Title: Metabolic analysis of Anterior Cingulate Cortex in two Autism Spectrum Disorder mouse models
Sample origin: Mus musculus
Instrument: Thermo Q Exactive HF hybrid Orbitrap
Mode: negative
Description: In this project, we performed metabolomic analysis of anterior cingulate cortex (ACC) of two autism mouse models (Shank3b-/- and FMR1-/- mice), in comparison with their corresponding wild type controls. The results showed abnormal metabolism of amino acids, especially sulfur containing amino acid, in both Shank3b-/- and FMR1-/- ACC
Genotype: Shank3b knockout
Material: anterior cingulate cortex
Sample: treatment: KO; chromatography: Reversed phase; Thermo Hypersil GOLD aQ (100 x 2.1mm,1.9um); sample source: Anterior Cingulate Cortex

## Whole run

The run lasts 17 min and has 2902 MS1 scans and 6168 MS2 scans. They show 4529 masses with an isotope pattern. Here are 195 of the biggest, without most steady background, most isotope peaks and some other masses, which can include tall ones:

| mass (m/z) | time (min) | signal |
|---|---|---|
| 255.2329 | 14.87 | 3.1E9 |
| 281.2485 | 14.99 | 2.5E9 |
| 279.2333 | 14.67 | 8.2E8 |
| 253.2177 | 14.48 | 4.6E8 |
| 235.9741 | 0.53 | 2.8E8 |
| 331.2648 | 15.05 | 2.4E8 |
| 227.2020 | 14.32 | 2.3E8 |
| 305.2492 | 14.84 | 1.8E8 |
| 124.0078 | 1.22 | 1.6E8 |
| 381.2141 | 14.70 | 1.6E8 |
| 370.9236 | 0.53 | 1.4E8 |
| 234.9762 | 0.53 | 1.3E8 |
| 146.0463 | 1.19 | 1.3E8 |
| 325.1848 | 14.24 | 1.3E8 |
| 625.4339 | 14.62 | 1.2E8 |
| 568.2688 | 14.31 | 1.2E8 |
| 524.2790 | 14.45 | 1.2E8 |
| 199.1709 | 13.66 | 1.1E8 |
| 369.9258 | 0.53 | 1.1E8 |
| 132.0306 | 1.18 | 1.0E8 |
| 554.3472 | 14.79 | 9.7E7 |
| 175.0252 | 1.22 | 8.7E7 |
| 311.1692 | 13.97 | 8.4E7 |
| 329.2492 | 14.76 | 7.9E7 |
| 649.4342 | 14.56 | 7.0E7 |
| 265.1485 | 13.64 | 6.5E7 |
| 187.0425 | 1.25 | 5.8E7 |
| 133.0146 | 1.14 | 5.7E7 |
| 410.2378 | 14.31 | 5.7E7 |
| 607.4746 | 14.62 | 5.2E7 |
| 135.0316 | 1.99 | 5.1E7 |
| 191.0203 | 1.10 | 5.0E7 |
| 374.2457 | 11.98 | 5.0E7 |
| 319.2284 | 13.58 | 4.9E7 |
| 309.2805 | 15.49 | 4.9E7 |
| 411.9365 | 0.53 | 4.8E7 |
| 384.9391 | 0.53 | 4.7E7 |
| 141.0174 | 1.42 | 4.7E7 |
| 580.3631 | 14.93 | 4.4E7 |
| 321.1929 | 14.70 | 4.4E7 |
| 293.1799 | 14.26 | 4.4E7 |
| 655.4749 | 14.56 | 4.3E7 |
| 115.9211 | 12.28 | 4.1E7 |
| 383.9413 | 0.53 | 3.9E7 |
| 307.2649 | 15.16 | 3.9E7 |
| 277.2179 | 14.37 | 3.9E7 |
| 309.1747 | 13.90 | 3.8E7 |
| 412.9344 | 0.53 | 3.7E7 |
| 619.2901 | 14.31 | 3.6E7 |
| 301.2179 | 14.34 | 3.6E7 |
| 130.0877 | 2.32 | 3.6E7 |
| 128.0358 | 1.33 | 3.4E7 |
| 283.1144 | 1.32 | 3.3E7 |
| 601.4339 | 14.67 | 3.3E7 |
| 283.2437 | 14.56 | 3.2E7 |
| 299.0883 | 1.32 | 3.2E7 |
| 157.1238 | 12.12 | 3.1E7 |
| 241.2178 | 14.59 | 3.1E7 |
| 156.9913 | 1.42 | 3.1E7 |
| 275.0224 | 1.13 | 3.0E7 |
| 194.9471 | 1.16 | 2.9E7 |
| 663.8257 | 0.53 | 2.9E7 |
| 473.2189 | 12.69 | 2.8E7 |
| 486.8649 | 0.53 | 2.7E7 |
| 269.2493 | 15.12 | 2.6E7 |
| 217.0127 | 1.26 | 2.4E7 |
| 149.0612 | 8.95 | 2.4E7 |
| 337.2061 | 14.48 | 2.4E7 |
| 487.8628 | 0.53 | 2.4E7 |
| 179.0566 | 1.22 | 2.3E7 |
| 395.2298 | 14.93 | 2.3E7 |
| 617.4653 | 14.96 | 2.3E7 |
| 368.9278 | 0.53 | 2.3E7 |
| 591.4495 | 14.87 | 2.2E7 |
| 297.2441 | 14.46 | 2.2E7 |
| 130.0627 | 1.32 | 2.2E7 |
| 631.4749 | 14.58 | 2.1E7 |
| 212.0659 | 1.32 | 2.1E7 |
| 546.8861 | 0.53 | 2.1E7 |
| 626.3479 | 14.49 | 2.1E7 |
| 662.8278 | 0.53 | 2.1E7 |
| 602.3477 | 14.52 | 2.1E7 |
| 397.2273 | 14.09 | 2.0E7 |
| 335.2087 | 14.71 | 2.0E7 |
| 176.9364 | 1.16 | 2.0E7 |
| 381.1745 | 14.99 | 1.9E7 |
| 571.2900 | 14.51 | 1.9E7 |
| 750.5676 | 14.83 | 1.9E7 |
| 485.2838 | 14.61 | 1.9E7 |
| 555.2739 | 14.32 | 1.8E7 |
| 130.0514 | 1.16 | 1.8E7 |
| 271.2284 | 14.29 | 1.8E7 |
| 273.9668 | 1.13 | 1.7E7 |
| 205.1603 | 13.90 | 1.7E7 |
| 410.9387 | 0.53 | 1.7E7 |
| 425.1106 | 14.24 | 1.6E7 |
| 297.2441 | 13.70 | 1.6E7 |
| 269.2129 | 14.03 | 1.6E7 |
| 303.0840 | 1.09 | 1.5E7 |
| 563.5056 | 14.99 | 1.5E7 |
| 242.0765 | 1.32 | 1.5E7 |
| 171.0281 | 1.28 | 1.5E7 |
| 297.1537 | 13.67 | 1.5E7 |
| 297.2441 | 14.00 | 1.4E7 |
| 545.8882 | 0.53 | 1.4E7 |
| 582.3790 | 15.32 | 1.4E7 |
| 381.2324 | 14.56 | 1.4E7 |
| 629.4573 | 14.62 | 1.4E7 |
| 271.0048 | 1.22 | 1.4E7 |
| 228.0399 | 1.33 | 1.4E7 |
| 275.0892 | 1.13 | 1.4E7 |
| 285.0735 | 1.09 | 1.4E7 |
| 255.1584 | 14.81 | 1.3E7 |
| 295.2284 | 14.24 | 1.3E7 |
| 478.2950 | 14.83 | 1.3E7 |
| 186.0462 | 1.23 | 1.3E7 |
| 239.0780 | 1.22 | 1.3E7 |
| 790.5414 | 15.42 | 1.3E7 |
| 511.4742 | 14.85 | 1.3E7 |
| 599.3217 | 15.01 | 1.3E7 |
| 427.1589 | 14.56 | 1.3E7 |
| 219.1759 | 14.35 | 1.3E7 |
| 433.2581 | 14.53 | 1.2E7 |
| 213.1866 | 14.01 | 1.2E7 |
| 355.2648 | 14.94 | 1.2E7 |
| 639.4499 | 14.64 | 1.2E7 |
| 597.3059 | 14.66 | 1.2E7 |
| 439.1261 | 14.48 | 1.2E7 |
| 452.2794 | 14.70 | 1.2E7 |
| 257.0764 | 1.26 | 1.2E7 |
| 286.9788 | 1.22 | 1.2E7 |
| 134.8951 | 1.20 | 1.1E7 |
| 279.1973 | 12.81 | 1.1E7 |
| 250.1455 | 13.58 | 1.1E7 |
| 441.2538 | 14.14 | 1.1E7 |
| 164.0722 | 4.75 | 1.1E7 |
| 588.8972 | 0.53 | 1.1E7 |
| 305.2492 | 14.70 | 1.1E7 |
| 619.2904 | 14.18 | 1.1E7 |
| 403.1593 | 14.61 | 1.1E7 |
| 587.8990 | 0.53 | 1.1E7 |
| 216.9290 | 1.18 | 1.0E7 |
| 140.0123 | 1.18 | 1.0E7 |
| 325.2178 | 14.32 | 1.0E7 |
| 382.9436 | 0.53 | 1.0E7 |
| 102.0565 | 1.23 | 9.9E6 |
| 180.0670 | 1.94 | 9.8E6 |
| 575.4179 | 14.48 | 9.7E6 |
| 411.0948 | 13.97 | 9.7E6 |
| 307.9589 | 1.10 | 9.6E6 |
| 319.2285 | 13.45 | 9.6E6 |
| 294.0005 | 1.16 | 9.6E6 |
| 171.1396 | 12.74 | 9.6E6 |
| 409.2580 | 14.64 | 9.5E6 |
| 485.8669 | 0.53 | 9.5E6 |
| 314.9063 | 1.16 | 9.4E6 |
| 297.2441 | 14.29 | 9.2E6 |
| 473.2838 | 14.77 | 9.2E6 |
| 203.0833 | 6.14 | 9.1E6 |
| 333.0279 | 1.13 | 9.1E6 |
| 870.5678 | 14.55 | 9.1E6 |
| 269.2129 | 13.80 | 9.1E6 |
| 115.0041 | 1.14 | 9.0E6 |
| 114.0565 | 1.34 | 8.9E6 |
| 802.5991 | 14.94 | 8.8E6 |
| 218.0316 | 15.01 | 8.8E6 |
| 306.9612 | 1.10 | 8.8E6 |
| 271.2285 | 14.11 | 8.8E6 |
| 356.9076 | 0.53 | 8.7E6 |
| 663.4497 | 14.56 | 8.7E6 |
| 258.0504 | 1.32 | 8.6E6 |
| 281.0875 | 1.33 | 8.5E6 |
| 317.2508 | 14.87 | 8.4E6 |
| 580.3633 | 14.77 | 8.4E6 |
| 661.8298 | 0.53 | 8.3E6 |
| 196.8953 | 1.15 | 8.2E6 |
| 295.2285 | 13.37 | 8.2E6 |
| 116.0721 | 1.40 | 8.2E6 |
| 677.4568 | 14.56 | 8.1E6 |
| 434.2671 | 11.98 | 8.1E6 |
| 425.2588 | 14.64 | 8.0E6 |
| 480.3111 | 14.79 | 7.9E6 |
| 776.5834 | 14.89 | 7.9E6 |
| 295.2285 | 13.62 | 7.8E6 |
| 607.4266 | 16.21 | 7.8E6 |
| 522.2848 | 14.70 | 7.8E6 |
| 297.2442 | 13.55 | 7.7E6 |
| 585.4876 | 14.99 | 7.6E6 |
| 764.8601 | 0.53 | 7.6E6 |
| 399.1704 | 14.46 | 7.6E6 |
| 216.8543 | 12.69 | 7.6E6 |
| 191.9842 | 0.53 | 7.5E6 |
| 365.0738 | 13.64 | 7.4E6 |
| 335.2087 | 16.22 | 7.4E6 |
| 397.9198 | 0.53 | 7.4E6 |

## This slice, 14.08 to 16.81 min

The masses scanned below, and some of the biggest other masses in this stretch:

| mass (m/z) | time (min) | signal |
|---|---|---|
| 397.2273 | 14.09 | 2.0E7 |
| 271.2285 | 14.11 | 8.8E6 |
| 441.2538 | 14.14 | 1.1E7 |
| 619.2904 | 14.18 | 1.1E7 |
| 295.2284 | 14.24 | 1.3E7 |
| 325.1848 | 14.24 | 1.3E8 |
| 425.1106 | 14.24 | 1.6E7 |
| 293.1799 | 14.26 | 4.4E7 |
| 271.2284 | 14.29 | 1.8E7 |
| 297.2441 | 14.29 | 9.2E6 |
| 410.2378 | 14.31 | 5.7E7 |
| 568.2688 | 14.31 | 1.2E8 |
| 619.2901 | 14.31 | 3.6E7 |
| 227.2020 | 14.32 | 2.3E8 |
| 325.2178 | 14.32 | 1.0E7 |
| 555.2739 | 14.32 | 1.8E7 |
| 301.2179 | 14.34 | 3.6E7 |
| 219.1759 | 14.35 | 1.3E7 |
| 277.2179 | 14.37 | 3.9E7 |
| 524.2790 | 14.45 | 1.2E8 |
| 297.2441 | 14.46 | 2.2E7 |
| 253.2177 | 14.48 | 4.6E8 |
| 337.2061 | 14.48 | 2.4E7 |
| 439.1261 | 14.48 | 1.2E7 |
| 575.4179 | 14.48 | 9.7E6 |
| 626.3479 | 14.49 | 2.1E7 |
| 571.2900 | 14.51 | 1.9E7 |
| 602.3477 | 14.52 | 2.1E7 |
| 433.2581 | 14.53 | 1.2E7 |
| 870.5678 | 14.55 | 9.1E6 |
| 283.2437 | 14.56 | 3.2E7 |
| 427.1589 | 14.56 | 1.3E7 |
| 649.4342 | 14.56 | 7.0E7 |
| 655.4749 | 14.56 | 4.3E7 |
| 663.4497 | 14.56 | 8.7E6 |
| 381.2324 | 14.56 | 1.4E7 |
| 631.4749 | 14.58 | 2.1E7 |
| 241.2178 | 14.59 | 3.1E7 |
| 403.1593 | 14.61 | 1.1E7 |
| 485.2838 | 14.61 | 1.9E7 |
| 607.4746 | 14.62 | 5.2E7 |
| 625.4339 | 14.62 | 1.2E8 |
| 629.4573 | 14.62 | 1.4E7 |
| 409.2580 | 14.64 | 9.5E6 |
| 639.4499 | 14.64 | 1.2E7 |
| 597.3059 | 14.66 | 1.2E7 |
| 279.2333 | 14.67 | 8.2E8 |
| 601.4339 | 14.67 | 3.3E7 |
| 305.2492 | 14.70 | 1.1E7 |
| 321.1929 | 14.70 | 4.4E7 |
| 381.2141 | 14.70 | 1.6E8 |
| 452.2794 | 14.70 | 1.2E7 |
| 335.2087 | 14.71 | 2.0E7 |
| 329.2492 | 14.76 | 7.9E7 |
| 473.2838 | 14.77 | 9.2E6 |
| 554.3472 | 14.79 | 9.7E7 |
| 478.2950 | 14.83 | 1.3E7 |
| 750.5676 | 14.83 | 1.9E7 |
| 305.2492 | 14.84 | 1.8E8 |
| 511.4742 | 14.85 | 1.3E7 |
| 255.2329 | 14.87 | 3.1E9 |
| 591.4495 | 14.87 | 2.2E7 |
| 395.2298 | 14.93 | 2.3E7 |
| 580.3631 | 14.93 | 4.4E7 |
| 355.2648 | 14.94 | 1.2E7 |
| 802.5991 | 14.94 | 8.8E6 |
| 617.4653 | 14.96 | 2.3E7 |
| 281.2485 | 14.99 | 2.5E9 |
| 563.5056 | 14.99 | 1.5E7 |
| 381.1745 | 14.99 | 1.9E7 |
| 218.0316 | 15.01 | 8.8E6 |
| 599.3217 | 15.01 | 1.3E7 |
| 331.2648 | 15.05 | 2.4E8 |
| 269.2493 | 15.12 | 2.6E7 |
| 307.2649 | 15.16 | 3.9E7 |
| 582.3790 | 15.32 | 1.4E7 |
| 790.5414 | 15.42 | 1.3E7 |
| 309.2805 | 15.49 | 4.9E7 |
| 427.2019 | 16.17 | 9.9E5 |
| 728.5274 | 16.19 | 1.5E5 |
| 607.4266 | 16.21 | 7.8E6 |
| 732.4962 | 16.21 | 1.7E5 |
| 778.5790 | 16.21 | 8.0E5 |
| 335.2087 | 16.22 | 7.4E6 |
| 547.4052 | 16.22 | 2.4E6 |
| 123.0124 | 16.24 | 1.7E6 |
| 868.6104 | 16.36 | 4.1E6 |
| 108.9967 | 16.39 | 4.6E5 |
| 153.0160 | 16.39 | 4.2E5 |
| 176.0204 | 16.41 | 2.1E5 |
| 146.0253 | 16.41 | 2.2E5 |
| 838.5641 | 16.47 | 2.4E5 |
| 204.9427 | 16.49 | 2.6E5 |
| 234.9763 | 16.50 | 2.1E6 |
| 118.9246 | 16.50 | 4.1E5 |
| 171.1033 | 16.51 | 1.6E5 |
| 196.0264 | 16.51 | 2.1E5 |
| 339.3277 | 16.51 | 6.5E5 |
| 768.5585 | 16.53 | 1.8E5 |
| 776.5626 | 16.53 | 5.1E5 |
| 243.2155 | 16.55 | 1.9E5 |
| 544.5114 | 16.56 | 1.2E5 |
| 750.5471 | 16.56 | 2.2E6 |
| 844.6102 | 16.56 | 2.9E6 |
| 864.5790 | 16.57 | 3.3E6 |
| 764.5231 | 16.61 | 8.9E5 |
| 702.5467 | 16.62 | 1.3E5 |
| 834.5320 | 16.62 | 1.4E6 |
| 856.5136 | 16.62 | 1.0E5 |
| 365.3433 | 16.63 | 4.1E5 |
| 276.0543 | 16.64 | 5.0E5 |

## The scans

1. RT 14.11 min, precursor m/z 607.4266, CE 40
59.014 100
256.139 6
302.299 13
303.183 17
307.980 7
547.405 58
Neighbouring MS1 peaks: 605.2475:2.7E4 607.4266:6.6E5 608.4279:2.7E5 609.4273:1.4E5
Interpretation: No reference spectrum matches. Ranked ion formulas (unconfirmed): C32H65O6P2-, score 0.34. Losses from the precursor: C2H4O2 to 547.405.

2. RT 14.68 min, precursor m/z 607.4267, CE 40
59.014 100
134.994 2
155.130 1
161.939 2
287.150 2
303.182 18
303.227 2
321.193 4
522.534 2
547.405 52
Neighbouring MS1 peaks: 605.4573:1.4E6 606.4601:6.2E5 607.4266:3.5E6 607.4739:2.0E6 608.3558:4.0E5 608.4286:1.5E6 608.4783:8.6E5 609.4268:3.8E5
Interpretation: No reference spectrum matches. Ranked ion formulas (unconfirmed): C32H63O8S-, score 0.88. If C32H63O8S-: fragment formulas: 547.405 C30H59O6S-, 321.193 C15H29O7-, 303.182 C15H27O6-, 59.014 C2H3O2-. Losses from the precursor: C2H4O2 to 547.405.

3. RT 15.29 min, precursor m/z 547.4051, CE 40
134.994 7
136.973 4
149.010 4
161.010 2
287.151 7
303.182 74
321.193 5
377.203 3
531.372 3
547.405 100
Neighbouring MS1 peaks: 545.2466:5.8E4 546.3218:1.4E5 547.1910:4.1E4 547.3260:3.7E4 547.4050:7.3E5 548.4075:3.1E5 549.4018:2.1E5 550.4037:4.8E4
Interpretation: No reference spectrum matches. Ranked ion formulas (unconfirmed): C30H59O6S-, score 0.39.

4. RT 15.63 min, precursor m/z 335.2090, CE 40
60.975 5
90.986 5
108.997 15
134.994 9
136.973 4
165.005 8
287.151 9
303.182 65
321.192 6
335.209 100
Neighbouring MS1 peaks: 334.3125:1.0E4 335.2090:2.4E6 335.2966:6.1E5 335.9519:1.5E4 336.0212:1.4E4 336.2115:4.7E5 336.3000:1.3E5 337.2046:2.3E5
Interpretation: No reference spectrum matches. Ranked ion formulas (unconfirmed): C16H31O7-, score 0.77; C17H27N4O3-, score 0.08. The first would be C16H32O7 as [M-H]-. If C16H31O7-: assigned ions: 321.192 C15H29O7-, 303.182 C15H27O6-, 287.151 C14H23O6-, 165.005 C4H5O7-, 134.994 C3H3O6-. Losses from the precursor: CH4O to 303.182.

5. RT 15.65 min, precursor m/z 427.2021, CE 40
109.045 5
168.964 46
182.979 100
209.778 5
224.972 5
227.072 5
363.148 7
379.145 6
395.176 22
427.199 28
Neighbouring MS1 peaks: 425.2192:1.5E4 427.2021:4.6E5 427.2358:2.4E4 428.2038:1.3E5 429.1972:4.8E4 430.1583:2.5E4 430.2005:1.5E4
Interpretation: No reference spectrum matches. Ranked ion formulas (unconfirmed): C18H35O9S-, score 0.20. Losses from the precursor: CH4O to 395.176.

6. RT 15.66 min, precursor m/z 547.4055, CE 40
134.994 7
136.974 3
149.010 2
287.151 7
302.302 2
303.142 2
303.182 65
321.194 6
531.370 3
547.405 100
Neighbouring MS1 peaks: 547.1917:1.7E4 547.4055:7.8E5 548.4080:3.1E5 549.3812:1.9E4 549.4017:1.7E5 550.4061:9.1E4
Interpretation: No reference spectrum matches. Ranked ion formulas (unconfirmed): C30H59O6S-, score 0.35.

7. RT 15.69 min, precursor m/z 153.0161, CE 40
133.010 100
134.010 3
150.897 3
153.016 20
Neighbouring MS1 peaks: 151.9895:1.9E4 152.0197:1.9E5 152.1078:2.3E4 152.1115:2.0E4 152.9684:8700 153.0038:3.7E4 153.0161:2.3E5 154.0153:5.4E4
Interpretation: Ion formula probably C8H3F2O-. Confidence 0.50.

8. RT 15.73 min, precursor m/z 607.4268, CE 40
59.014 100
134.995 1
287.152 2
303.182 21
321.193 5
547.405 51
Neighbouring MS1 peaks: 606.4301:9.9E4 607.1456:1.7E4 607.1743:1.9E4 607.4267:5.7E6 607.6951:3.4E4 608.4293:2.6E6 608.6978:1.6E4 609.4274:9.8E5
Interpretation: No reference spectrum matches. Ranked ion formulas (unconfirmed): C32H63O8S-, score 0.69. If C32H63O8S-: fragment formulas: 547.405 C30H59O6S-, 321.193 C15H29O7-, 303.182 C15H27O6-, 59.014 C2H3O2-. Losses from the precursor: C2H4O2 to 547.405.

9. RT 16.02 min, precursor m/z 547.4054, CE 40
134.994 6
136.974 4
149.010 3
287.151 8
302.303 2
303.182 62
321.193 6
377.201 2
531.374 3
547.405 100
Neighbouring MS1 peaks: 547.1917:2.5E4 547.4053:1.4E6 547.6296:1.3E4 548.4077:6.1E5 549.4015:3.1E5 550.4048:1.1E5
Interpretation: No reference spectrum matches. Ranked ion formulas (unconfirmed): C30H59O6S-, score 0.53. The first would be C30H60O6S as [M-H]-. If C30H59O6S-: assigned ions: 531.374 C29H55O6S-, 303.182 C15H27O6-, 287.151 C14H23O6-, 149.010 C4H5O6-, 134.994 C3H3O6-.

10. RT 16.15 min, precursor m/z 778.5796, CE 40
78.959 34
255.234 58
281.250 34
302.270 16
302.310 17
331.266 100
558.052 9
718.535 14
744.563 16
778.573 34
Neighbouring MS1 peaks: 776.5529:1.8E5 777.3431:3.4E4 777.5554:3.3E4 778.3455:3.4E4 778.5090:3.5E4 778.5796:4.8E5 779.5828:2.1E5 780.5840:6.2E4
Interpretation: C45H81NO7P-; most likely C45H82NO7P as [M-H]-. No structure assigned. Confidence 0.88. Likely class: Glycerophospholipids. A better scan would help confirm this.
Assigned peaks: m/z 78.959 O3P-; m/z 255.234 C16H31O2-; m/z 281.250 C18H33O2-; m/z 331.266 C22H35O2-; m/z 718.535 C43H75O6P-•; m/z 778.573 precursor

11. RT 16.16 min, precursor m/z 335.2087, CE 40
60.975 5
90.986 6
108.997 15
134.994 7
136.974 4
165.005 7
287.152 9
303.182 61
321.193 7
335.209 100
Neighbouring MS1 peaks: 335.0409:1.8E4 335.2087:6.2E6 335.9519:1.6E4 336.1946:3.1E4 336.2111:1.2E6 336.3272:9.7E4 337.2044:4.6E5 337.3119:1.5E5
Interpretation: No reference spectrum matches. Ranked ion formulas (unconfirmed): C16H31O7-, score 0.85. The first would be C16H32O7 as [M-H]-. If C16H31O7-: assigned product ions: 321.193 C15H29O7-, 303.182 C15H27O6-, 287.152 C14H23O6-, 165.005 C4H5O7-, 134.994 C3H3O6-. Losses from the precursor: CH4O to 303.182.

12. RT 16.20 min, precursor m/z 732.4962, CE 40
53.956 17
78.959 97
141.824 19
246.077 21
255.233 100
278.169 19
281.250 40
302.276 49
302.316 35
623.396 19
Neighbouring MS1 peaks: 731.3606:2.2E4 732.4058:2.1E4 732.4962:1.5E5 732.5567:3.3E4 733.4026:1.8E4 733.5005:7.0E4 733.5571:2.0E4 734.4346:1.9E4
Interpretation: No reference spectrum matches. Ranked ion formulas (unconfirmed): C35H76NO10P2-, score 0.46.

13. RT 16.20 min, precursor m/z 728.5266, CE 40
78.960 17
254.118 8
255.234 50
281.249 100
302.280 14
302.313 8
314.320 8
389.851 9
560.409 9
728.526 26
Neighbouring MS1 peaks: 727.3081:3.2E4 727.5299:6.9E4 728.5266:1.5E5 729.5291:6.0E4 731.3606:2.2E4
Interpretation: Ion formula probably C40H75NO8P-. Confidence 0.72.
Candidates for C40H76NO8P [M-H]-, with the chance of each: PE-NMe(18:2(9Z,12Z)/16:0), CCCCCC=CCC=CCCCCCCCC(=O)OCC(COP(=O)(O)OCCNC)OC(=O)CCCCCCCCCCCCCCC: 0.11; PE-NMe(16:0/18:2(9Z,12Z)), CCCCCC=CCC=CCCCCCCCC(=O)OC(COC(=O)CCCCCCCCCCCCCCC)COP(=O)(O)OCCNC: 0.09; none of these: 0.80
Assigned peaks: m/z 78.960 O3P-; m/z 254.118 C9H21NO5P-; m/z 255.234 C16H31O2-; m/z 281.249 C18H33O2-; m/z 560.409 C30H59NO6P-; m/z 728.526 precursor

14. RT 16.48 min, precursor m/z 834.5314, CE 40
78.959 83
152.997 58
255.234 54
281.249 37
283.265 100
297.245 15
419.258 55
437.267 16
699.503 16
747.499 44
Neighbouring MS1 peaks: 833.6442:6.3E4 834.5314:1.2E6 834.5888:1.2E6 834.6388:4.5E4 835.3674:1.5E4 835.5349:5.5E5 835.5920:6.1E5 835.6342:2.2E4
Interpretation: C46H77NO10P-; most likely C46H78NO10P as [M-H]-. No structure assigned. Confidence 0.95. Likely class: Glycerophospholipids.
Assigned peaks: m/z 78.959 O3P-; m/z 152.997 C3H6O5P-; m/z 255.234 C16H31O2-; m/z 281.249 C18H33O2-; m/z 283.265 C18H35O2-; m/z 297.245 C18H33O3-; m/z 419.258 C21H40O6P-; m/z 437.267 C21H42O7P-; m/z 699.503 C42H70NO5P-•; m/z 747.499 C43H72O8P- (loss of C3H5NO2)

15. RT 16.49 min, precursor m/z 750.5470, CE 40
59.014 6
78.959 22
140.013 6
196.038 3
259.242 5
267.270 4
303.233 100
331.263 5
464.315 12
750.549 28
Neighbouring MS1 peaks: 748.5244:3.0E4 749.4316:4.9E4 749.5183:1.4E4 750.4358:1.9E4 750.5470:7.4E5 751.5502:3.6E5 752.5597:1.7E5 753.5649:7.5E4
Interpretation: C43H77NO7P-; most likely C43H78NO7P as [M-H]-. No structure assigned. Confidence 0.99. Likely class: Glycerophospholipids.
Assigned peaks: m/z 59.014 C2H3O2-; m/z 78.959 O3P-; m/z 140.013 C2H7NO4P-; m/z 303.233 C20H31O2-; m/z 464.315 C23H47NO6P-; m/z 750.549 precursor

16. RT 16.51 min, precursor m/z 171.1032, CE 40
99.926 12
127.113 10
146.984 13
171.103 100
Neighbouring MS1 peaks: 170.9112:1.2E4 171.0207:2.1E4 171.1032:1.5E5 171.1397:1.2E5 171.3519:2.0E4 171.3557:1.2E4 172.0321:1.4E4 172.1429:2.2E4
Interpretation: Composition C9H15O3-; not identified further. The spectrum may be mixed.

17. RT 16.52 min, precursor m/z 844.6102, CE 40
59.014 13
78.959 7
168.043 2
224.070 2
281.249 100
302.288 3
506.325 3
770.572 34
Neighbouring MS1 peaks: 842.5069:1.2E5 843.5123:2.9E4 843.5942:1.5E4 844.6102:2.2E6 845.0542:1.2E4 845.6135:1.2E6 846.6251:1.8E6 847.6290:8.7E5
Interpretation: [M+CH3COO]- of PC 18:1_18:1, C44H84NO8P (rule-based lipid annotation).
Assigned peaks: m/z 59.014 C2H3O2-; m/z 78.959 O3P-; m/z 281.249 C18H33O2-; m/z 770.572 C43H81NO8P- (loss of C3H6O2)

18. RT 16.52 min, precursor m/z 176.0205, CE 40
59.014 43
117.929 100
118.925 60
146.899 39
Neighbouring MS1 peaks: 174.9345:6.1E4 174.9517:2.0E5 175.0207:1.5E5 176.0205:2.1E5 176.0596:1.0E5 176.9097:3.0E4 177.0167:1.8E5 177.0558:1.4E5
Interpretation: Ion formula probably C5H6NO6-. Some main peaks are unassigned, so the spectrum may be mixed.

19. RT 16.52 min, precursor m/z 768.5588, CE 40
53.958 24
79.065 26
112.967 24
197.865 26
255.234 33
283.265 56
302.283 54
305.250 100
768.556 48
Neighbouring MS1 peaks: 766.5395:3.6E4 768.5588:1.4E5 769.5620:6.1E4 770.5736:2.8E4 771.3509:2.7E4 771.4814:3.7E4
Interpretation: C43H79NO8P-; most likely C43H80NO8P as [M-H]-. No structure assigned. Confidence 0.80.
Assigned peaks: m/z 255.234 C16H31O2-; m/z 283.265 C18H35O2-; m/z 305.250 C20H33O2-; m/z 768.556 precursor

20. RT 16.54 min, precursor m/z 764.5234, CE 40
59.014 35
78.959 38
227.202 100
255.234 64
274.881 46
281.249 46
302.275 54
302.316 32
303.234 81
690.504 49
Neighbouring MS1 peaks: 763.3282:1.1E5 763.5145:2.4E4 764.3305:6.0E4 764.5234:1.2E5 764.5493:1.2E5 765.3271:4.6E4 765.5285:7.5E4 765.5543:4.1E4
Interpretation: C43H75NO8P-; most likely C43H76NO8P as [M-H]-. No structure assigned. Confidence 0.78. The spectrum may be mixed.
Assigned peaks: m/z 59.014 C2H3O2-; m/z 78.959 O3P-; m/z 227.202 C14H27O2-; m/z 255.234 C16H31O2-; m/z 281.249 C18H33O2-; m/z 303.234 C20H31O2-; m/z 690.504 C41H71O6P-•

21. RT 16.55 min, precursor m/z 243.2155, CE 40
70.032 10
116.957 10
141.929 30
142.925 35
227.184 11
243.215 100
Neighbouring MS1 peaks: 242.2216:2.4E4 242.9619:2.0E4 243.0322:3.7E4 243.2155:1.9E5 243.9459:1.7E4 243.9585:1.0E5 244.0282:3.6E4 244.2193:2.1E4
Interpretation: Ion formula probably C15H29O2-. What was isolated is the M+2 isotope of that ion. The spectrum may be mixed.

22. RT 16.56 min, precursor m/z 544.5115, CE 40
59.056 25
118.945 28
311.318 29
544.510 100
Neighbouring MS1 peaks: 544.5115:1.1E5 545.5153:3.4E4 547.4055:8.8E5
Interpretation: Composition C36H66NO2-; not identified further. This ion alone may not settle the call.

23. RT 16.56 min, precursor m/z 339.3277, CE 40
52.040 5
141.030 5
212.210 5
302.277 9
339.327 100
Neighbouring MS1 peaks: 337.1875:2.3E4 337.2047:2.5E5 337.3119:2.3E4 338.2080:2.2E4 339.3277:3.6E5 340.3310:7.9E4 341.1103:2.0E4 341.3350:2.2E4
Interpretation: Ion formula probably C22H43O2-.

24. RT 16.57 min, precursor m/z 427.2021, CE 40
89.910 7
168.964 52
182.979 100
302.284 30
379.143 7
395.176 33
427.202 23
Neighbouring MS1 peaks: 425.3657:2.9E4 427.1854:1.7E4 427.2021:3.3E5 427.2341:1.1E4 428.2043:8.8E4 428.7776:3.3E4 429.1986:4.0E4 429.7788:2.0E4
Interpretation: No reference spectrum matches. Ranked ion formulas (unconfirmed): C18H35O9S-, score 0.08. Losses from the precursor: CH4O to 395.176.

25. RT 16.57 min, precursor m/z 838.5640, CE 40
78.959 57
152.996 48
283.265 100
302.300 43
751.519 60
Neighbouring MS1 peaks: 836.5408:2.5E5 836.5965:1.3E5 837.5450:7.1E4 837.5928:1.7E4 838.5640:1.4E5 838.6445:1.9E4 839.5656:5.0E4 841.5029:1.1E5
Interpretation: Tentatively the lipid PS 40:4 (C46H82NO10P, [M-H]-). Confidence 0.58.
Assigned peaks: m/z 78.959 O3P-; m/z 152.996 C3H6O5P-; m/z 283.265 C18H35O2-

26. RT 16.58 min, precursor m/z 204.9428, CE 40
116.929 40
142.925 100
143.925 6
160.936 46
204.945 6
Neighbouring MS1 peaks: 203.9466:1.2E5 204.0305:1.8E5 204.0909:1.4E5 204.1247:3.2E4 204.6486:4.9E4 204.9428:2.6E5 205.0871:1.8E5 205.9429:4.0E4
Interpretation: Likely inorganic or metal-containing ion. Confidence 0.80. The spectrum may be mixed.

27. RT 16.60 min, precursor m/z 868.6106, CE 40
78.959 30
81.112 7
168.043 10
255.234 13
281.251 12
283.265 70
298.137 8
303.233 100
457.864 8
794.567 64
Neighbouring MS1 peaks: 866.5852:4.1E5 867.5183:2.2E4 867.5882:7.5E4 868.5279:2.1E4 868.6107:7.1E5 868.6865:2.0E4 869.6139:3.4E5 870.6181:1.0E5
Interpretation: Likely the lipid PC 38:4 (C46H84NO8P, [M+CH3COO]-). Confidence 0.71.
Assigned peaks: m/z 78.959 O3P-; m/z 168.043 C4H11NO4P-; m/z 255.234 C16H31O2-; m/z 283.265 C18H35O2-; m/z 303.233 C20H31O2-

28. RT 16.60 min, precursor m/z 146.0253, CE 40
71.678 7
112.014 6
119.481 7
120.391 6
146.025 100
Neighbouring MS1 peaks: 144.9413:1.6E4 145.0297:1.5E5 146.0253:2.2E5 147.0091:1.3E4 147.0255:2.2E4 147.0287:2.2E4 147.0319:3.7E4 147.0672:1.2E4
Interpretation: Ion formula probably C8H4NO2-. A better scan would help confirm this.

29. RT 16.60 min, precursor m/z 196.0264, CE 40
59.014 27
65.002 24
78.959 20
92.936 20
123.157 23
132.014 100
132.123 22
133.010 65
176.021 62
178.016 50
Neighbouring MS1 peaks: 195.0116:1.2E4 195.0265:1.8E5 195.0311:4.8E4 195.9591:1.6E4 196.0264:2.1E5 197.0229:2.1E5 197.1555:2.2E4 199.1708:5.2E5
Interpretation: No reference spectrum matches. Formula: undetermined. Losses from the precursor: H2O to 178.016, HF to 176.021.

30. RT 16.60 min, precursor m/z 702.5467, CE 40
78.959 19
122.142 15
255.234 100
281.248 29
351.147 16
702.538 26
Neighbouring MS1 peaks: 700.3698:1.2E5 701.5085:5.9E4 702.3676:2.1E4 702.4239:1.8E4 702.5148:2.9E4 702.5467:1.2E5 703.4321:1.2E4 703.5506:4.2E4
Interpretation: Likely the lipid PE O-34:1 (C39H78NO7P, [M-H]-). Confidence 0.81.
Assigned peaks: m/z 78.959 O3P-; m/z 255.234 C16H31O2-

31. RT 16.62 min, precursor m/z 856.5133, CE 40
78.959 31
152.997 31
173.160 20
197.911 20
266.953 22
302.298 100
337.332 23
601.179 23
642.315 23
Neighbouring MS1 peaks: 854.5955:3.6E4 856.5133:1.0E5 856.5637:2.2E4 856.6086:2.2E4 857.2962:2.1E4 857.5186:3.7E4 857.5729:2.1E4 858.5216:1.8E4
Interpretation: Comes out with scan 14, and the two masses fit one molecule, C46H78NO10P, as [M-H]- there and [M+Na-2H]- here. Tentatively the lipid PS 40:6 (C46H78NO10P, [M+Na-2H]-). This ion alone may not settle the call. Confidence 0.63.
Assigned peaks: m/z 78.959 O3P-; m/z 266.953 C4H5NaO10P-; m/z 302.298 C22H38-•

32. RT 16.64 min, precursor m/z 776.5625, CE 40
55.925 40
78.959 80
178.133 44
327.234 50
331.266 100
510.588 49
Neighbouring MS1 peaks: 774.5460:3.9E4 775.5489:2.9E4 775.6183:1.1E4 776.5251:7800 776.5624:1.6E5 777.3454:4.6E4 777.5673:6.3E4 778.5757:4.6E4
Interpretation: Ion formula probably C45H79NO7P-. Confidence 0.79. Likely class: Glycerophospholipids.
Assigned peaks: m/z 78.959 O3P-; m/z 327.234 C22H31O2-; m/z 331.266 C22H35O2-

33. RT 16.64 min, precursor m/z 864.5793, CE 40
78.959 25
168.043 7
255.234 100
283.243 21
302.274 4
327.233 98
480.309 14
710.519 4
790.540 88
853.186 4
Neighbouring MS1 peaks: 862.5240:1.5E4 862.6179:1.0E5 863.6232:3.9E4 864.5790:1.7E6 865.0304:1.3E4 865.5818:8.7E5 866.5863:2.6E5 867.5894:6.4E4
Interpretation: The fragments point to phosphatidylcholine: PC 16:0_22:6, C46H80NO8P, [M+CH3COO]-.
Assigned peaks: m/z 78.959 O3P-; m/z 168.043 C4H11NO4P-; m/z 255.234 C16H31O2-; m/z 283.243 C21H31-; m/z 327.233 C22H31O2-; m/z 480.309 C23H47NO7P-; m/z 710.519 C47H68NO4-; m/z 790.540 C45H77NO8P- (loss of C3H6O2)

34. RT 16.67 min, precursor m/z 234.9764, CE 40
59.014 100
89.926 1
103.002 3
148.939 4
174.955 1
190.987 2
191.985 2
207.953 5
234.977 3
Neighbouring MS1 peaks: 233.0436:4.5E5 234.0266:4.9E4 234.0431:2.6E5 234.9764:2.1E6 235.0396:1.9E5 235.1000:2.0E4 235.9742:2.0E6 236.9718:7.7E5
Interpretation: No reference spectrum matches. Ranked ion formulas (unconfirmed): C6H4ClN2O6-, score 0.16.

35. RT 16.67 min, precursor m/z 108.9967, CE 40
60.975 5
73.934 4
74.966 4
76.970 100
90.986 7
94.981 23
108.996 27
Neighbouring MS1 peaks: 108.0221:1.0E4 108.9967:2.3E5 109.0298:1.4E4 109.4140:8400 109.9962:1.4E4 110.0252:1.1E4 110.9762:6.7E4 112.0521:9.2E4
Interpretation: C2H5O3S-; most likely C2H6O3S as [M-H]-. No structure assigned. A better scan would help confirm this. Confidence 0.81.
Candidates for C2H6O3S [M-H]-, with the chance of each: C=S(=O)(O)OC: 0.18; Methyl methanesulfonate, COS(C)(=O)=O: 0.04; none of these: 0.78
Assigned peaks: m/z 60.975 CHOS- (loss of CH4O2); m/z 76.970 CHO2S- (loss of CH4O); m/z 90.986 C2H3O2S- (loss of H2O); m/z 94.981 CH3O3S- (loss of CH2); m/z 108.996 precursor

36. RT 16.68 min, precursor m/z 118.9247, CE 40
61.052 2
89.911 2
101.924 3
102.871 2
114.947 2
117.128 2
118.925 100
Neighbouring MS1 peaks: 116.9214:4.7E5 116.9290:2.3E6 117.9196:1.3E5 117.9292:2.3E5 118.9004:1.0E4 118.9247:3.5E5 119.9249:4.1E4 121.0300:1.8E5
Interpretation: Likely inorganic or metal-containing ion. Confidence 0.65.

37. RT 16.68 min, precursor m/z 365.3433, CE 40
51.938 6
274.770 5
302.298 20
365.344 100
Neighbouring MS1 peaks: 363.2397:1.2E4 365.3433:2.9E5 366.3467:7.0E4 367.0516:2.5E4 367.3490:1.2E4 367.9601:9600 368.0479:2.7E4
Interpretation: Composition C24H45O2-; not identified further. Confidence 0.99.
Assigned peaks: m/z 302.298 C22H38-•; m/z 365.344 precursor

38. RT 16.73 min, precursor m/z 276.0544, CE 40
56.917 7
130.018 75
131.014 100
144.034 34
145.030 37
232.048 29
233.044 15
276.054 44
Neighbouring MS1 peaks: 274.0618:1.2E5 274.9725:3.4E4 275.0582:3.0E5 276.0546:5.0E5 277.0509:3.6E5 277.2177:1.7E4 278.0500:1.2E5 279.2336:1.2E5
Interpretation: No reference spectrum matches. Ranked ion formulas (unconfirmed): C13H11ClN3O2-, score 0.14.

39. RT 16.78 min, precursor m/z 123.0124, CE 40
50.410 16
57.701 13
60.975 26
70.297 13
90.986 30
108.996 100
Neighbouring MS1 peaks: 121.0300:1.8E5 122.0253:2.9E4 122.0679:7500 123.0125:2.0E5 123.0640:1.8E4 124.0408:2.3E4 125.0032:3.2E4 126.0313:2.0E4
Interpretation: Ion formula probably C3H7O3S-. Confidence 0.63.
Assigned peaks: m/z 60.975 CHOS- (loss of C2H6O2); m/z 90.986 C2H3O2S- (loss of CH4O); m/z 108.996 C2H5O3S- (loss of CH2)

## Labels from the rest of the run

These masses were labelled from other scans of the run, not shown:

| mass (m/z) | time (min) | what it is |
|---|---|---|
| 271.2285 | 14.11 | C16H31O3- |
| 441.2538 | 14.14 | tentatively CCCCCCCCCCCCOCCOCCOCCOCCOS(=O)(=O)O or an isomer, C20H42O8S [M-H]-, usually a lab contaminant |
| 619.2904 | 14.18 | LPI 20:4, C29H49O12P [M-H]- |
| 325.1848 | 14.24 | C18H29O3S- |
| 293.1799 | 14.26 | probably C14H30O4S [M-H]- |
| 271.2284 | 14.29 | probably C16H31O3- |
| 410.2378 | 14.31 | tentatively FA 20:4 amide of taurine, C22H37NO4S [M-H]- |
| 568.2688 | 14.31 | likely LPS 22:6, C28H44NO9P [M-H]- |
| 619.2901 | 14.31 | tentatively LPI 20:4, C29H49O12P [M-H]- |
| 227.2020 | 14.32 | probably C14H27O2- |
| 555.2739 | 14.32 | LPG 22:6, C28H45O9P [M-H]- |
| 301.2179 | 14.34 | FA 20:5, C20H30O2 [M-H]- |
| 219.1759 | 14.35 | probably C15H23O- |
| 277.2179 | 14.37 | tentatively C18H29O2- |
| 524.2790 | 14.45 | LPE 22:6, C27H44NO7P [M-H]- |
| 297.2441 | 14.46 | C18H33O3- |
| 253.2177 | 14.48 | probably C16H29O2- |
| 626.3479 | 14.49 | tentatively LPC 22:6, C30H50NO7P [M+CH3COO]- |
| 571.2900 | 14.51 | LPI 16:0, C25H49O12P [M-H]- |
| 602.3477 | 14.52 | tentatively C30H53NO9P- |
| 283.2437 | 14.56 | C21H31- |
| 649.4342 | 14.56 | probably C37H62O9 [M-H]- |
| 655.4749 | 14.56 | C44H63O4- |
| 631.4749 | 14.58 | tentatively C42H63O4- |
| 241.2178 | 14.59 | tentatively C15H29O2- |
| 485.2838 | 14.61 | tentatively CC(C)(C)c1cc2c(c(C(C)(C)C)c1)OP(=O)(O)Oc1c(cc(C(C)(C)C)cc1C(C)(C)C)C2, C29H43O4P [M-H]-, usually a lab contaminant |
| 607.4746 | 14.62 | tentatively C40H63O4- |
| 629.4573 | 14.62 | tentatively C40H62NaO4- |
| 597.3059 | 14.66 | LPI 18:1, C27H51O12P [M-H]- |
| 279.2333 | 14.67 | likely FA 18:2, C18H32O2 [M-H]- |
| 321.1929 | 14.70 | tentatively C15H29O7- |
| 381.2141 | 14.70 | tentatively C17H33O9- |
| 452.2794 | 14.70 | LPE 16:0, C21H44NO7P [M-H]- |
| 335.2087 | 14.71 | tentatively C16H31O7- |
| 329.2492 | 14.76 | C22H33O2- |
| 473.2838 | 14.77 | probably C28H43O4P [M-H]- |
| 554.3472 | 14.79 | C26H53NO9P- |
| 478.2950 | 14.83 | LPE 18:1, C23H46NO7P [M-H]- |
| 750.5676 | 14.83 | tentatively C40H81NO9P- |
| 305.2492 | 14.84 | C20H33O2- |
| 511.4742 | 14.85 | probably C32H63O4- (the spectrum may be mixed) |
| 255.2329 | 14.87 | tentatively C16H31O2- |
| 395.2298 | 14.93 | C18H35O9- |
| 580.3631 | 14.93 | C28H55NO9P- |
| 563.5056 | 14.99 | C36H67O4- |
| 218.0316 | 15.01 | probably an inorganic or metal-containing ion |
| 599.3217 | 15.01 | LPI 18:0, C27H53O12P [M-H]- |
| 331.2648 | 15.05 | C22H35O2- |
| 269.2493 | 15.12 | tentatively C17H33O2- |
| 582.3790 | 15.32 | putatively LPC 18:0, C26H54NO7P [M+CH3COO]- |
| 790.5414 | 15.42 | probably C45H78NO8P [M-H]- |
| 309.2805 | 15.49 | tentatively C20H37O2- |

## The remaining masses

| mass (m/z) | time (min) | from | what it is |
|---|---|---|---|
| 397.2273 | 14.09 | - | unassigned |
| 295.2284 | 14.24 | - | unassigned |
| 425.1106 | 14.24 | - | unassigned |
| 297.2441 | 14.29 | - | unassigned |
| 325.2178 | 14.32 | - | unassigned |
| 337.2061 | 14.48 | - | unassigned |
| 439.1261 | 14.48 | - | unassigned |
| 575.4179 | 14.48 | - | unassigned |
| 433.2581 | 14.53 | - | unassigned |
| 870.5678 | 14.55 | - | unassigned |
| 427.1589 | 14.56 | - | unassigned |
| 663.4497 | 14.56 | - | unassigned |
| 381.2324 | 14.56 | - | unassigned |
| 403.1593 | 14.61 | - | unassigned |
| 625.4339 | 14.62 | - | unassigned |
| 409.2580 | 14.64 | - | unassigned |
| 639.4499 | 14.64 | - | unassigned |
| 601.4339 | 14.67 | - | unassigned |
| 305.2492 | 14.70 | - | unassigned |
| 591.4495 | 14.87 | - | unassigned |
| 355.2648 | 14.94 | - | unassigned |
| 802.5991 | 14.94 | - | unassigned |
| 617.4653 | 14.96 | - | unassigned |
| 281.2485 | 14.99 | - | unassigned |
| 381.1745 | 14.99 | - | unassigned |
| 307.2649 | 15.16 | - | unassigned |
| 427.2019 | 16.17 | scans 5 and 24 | unassigned |
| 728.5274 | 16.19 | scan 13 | tentatively C40H75NO8P- |
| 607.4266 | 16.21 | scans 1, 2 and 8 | unassigned |
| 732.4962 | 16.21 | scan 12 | unassigned |
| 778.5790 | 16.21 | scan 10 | probably C45H82NO7P [M-H]- |
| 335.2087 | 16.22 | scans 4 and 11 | unassigned |
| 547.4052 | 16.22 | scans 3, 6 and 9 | unassigned |
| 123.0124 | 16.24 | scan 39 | tentatively C3H7O3S- |
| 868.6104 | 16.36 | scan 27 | likely PC 38:4, C46H84NO8P [M+CH3COO]- |
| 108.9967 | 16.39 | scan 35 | probably C2H6O3S [M-H]- |
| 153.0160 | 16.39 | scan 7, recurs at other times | tentatively C8H3F2O- (perhaps background, or a peak's tail) |
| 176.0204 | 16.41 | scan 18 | tentatively C5H6NO6- (the spectrum may be mixed) |
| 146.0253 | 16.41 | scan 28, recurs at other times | tentatively C8H4NO2- (perhaps background, or a peak's tail) |
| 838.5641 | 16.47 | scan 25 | tentatively PS 40:4, C46H82NO10P [M-H]- |
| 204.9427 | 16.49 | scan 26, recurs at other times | probably an inorganic or metal-containing ion (perhaps background, or a peak's tail) |
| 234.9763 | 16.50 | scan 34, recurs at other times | unassigned (perhaps background, or a peak's tail) |
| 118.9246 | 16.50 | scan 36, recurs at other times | probably an inorganic or metal-containing ion (perhaps background, or a peak's tail) |
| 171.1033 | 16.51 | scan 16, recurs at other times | probably C9H15O3- (the spectrum may be mixed) (perhaps background, or a peak's tail) |
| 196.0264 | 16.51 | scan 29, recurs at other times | unassigned (perhaps background, or a peak's tail) |
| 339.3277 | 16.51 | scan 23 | tentatively C22H43O2- |
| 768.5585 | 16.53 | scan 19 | probably C43H80NO8P [M-H]- |
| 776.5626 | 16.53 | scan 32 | tentatively C45H79NO7P- |
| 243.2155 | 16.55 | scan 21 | perhaps an isotope peak of C15H29O2- |
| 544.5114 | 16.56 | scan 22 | probably C36H66NO2- |
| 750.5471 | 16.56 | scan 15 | probably C43H78NO7P [M-H]- |
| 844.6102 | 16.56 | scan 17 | PC 18:1_18:1, C44H84NO8P [M+CH3COO]- |
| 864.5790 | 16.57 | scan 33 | PC 16:0_22:6, C46H80NO8P [M+CH3COO]- |
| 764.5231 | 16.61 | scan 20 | probably C43H76NO8P [M-H]- (the spectrum may be mixed) |
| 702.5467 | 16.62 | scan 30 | likely PE O-34:1, C39H78NO7P [M-H]- |
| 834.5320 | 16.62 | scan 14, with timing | probably [M-H]- of the molecule that gives 856.5136 (tentatively PS 40:6) |
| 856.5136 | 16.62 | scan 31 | tentatively PS 40:6, C46H78NO10P [M+Na-2H]- |
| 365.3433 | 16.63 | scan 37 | C24H45O2- |
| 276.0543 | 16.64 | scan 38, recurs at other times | unassigned (perhaps background, or a peak's tail) |

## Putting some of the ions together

- At 16.62 min, 2 masses probably come from one molecule, tentatively PS 40:6 (C46H78NO10P): 856.5136 [M+Na-2H]- and 834.5320 [M-H]-.